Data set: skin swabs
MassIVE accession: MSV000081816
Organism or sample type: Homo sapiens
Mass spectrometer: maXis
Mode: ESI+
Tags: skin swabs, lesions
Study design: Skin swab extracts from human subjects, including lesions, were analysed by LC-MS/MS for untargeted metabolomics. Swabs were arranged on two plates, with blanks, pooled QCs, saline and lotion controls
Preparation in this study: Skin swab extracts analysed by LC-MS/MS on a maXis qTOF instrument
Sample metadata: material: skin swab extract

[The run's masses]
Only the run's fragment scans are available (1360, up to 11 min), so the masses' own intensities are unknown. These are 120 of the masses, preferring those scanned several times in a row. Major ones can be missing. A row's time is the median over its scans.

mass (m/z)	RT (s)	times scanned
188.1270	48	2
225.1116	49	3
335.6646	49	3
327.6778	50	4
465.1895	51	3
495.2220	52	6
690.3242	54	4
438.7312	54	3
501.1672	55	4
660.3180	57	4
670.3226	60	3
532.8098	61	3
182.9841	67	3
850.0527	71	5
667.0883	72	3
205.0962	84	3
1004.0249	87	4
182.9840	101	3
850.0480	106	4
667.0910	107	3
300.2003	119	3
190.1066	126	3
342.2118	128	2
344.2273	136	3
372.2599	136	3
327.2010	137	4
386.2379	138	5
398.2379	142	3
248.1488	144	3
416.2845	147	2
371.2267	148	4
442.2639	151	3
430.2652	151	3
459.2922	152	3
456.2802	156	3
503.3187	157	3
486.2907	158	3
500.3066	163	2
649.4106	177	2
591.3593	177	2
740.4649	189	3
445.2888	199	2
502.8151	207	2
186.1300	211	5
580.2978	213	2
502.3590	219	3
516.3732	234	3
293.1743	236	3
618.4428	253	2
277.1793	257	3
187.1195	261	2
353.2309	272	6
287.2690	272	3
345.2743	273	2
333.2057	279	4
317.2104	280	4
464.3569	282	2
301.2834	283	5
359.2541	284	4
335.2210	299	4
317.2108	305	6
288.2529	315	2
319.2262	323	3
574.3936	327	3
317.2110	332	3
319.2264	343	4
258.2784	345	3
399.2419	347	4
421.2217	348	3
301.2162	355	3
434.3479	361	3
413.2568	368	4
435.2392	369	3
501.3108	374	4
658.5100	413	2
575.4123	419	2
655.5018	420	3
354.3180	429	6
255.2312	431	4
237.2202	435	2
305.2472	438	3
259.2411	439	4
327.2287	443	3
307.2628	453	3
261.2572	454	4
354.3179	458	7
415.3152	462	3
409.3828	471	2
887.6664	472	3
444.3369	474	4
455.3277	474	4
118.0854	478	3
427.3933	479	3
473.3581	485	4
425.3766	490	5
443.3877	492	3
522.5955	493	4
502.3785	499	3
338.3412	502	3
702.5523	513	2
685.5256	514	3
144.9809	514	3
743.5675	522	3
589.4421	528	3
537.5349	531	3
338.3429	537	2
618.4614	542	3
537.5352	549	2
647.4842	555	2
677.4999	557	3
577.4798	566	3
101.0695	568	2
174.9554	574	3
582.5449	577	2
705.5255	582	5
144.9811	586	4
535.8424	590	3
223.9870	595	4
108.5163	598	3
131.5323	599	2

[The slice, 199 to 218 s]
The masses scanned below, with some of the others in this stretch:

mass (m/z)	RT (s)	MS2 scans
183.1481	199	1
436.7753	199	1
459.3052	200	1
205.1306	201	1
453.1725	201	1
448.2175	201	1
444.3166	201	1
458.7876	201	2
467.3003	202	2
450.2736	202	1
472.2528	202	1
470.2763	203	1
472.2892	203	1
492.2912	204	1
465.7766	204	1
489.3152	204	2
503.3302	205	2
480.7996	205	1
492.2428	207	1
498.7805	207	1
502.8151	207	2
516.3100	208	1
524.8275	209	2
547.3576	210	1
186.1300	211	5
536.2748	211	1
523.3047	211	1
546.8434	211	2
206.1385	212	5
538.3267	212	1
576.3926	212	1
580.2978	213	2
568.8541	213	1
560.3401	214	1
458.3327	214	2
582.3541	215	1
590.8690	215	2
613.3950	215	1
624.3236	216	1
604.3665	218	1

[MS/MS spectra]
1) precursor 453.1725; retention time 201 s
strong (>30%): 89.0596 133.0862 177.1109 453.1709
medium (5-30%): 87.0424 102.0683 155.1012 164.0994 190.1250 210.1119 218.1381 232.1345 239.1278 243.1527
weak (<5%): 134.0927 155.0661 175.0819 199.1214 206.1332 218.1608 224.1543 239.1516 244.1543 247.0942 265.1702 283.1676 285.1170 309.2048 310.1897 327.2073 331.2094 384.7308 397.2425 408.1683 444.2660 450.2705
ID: [M+Na]+ of C20H30O10; a weak lead is O=C(OCCOCCOCCO)c1ccc(C(=O)OCCOCCOCCO)cc1 or something close to it. This ion alone may not settle the call. Estimated probability 0.50.

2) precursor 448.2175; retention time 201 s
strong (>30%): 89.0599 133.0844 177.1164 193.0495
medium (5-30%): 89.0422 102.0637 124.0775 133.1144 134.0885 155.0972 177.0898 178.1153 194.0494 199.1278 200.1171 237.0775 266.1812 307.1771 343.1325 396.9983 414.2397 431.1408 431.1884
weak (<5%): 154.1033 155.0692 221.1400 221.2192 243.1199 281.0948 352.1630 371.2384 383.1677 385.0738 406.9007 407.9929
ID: Appears at about the same time as scan 1, and the two masses fit one molecule, C20H30O10, as [M+Na]+ there and [M+NH4]+ here. The ion is then C20H34NO10+.

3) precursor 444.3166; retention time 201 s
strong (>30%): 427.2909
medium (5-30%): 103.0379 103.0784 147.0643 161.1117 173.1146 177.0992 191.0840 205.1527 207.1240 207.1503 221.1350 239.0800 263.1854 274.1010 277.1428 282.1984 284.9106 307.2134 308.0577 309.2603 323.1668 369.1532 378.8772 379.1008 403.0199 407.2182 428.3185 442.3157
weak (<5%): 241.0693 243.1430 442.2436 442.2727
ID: Neutral losses: NH3 to 427.2909. Low-mass fragments fit 103.0379 C4H7O3+. Tentative formulas, best first: C26H42N3O3+ 0.20.

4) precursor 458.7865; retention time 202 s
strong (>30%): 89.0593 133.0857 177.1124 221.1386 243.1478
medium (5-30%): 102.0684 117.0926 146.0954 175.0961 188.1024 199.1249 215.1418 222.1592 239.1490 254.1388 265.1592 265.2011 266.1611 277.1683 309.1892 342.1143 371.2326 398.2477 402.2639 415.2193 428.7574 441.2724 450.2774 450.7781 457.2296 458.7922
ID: Low-mass fragments fit 117.0926 C6H13O2+, 89.0593 C4H9O2+. Commonly read as 89.0593 (polyethylene glycol unit), though other structures fit.

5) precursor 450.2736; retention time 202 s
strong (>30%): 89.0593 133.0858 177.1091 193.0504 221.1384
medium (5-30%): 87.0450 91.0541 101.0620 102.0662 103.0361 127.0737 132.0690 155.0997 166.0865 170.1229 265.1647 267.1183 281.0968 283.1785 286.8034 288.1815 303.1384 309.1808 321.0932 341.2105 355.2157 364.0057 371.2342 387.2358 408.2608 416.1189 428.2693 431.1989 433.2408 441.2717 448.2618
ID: Low-mass fragments fit 89.0593 C4H9O2+, 87.0450 C4H7O2+. Commonly read as 89.0593 (polyethylene glycol unit), though other structures fit.

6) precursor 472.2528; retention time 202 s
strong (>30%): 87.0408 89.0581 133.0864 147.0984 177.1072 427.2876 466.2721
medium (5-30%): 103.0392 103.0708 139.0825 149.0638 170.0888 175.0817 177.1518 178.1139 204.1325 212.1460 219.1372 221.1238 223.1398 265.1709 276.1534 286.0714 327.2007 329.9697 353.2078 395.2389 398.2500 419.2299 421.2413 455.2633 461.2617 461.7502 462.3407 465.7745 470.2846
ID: Neutral losses: C2H2O3 to 398.2500. Low-mass fragments fit 89.0581 C4H9O2+. Commonly read as 89.0581 (polyethylene glycol unit), though other structures fit.

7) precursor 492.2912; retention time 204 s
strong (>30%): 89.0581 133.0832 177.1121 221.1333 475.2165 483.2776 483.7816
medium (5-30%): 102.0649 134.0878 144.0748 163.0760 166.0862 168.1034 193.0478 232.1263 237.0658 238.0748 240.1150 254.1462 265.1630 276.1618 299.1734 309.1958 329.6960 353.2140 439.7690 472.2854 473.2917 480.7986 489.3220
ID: Neutral losses: HF to 472.2854. Low-mass fragments fit 144.0748 C5H10N3O2+, 89.0581 C4H9O2+. Commonly read as 89.0581 (polyethylene glycol unit), though other structures fit.

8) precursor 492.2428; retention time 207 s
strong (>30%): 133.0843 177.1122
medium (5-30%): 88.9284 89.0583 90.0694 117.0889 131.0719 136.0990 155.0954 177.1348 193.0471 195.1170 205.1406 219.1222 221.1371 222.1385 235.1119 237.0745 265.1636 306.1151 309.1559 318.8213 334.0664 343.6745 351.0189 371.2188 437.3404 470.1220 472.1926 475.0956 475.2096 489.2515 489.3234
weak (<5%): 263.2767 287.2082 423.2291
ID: C22H38NO11+; most likely C22H34O11 as [M+NH4]+. No structure assigned. A better scan would help confirm this. Estimated probability 0.88.
Possible structures for C22H34O11 [M+NH4]+ (probability):
O=C(O)c1ccccc1C(=O)OCCOCCOCCOCCOCCOCCOCCO (in silico), p=10%
not listed, p=90%

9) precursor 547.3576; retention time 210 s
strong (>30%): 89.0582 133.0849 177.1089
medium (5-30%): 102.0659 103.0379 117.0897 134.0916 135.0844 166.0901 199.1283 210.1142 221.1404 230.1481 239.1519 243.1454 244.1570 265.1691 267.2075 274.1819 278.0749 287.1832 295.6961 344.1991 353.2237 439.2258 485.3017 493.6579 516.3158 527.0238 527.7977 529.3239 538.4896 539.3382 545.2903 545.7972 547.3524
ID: Low-mass fragments fit 103.0379 C4H7O3+, 89.0582 C4H9O2+. Commonly read as 89.0582 (polyethylene glycol unit), though other structures fit.

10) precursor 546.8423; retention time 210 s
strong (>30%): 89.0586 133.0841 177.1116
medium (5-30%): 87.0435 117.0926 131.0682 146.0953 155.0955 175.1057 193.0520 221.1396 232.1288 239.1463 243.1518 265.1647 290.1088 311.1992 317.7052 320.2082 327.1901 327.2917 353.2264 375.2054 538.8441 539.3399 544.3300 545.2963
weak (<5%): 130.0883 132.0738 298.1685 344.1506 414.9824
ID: Low-mass fragments fit 117.0926 C6H13O2+, 89.0586 C4H9O2+, 87.0435 C4H7O2+. Commonly read as 89.0586 (polyethylene glycol unit), though other structures fit.

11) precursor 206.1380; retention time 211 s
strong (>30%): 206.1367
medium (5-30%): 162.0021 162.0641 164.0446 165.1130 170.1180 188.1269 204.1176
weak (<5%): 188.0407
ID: Ion formula C9H20NO4+; adduct and structure open. Estimated probability 0.95.

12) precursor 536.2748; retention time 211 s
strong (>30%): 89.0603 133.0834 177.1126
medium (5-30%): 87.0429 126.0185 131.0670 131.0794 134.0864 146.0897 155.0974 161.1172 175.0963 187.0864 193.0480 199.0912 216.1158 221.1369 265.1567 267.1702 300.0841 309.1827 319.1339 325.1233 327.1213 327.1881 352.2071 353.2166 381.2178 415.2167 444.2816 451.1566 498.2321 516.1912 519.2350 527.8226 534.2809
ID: Best ion formula, uncertain: C24H42NO12+. A better scan would help confirm this.

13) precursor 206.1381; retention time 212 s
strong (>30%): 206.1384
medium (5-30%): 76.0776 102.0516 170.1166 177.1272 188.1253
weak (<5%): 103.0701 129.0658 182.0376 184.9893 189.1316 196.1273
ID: Neutral losses: 2 H2O to 170.1166. Ion formula C9H20NO4+; adduct and structure open.

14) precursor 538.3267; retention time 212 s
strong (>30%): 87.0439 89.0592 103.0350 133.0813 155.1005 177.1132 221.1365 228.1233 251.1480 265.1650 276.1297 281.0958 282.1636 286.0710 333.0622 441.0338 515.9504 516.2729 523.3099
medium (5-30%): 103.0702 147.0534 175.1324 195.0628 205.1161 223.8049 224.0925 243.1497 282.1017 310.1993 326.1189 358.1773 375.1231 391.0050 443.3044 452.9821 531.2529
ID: Low-mass fragments fit 89.0592 C4H9O2+, 87.0439 C4H7O2+. Commonly read as 89.0592 (polyethylene glycol unit), though other structures fit.

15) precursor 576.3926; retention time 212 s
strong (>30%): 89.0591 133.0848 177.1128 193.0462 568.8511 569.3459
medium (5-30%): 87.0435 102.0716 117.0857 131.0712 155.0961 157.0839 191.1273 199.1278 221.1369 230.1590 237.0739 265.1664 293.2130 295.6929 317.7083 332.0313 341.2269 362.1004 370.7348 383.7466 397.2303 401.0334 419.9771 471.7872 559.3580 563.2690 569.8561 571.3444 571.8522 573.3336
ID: Low-mass fragments fit 89.0591 C4H9O2+, 87.0435 C4H7O2+. Commonly read as 89.0591 (polyethylene glycol unit), though other structures fit.

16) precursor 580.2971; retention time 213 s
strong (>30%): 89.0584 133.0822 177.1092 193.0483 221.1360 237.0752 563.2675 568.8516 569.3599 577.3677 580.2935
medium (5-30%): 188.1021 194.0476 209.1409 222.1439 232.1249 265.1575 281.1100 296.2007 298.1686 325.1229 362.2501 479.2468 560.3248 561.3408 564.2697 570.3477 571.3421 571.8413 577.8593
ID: Neutral losses: NH3 to 563.2675. Ion formula C26H46NO13+; adduct and structure open. Estimated probability 0.97. Class: Benzene and substituted derivatives. A better scan would help confirm this.

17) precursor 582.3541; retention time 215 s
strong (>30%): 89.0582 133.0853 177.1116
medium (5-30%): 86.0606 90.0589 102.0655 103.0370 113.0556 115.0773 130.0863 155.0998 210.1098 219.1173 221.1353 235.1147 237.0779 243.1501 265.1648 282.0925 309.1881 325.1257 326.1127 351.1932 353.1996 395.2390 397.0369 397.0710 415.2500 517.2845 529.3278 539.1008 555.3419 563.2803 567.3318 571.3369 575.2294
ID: Low-mass fragments fit 103.0370 C4H7O3+, 89.0582 C4H9O2+, 86.0606 C4H8NO+. Commonly read as 89.0582 (polyethylene glycol unit), though other structures fit.

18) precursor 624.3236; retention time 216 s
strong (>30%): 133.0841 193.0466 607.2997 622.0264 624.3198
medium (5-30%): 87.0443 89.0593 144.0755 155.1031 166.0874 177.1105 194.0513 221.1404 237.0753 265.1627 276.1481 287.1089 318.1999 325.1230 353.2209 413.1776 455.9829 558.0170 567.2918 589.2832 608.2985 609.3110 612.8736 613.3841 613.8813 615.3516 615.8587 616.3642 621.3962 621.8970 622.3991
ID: Neutral losses: NH3 to 607.2997, H2O + NH3 to 589.2832. Best ion formula, uncertain: C28H50NO14+. This ion alone may not settle the call.

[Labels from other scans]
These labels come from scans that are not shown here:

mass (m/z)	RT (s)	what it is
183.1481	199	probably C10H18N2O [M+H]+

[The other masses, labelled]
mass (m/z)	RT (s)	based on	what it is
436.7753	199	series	likely an ethoxylated polymer, in a series with steps of C2H4O
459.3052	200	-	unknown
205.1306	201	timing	probably [M+Na]+ of the molecule that gives 183.1481 (C10H18N2O)
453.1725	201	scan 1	tentatively O=C(OCCOCCOCCO)c1ccc(C(=O)OCCOCCOCCO)cc1 or an isomer, C20H30O10 [M+Na]+, usually a lab contaminant
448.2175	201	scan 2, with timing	probably [M+NH4]+ of the molecule that gives 453.1725 (tentatively O=C(OCCOCCOCCO)c1ccc(C(=O)OCCOCCOCCO)cc1 or an isomer), usually a lab contaminant
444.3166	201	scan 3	unknown
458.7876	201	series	likely an ethoxylated polymer, in a series with steps of C2H4O
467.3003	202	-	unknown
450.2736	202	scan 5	unknown
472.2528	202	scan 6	unknown
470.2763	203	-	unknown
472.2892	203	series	likely an ethoxylated polymer, in a series with steps of C2H4O
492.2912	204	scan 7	unknown
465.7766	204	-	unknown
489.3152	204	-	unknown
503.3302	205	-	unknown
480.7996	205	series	likely an ethoxylated polymer, in a series with steps of C2H4O
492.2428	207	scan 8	probably C22H34O11 [M+NH4]+
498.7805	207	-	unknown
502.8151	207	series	likely an ethoxylated polymer, in a series with steps of C2H4O
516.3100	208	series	likely an ethoxylated polymer, in a series with steps of C2H4O
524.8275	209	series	likely an ethoxylated polymer, in a series with steps of C2H4O
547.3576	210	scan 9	unknown
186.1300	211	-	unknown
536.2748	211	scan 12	tentatively C24H42NO12+
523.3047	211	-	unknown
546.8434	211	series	likely an ethoxylated polymer, in a series with steps of C2H4O
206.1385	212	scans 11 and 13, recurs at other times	C9H20NO4+ (perhaps background, or a peak's tail)
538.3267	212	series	likely an ethoxylated polymer, in a series with steps of C2H4O
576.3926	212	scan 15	unknown
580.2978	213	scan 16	probably C26H46NO13+
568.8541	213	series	likely an ethoxylated polymer, in a series with steps of C2H4O
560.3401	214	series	likely an ethoxylated polymer, in a series with steps of C2H4O
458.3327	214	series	likely an ethoxylated polymer, in a series with steps of C2H4O
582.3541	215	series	likely an ethoxylated polymer, in a series with steps of C2H4O
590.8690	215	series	likely an ethoxylated polymer, in a series with steps of C2H4O
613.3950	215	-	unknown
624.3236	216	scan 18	tentatively C28H50NO14+
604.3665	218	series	likely an ethoxylated polymer, in a series with steps of C2H4O

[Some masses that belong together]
- At 199 s, 2 masses probably come from one molecule, C10H18N2O: 183.1481 [M+H]+ and 205.1306 [M+Na]+.
- At 201 s, 2 masses probably come from one molecule, tentatively O=C(OCCOCCOCCO)c1ccc(C(=O)OCCOCCOCCO)cc1 or an isomer (C20H30O10), usually a lab contaminant: 453.1725 [M+Na]+ and 448.2175 [M+NH4]+.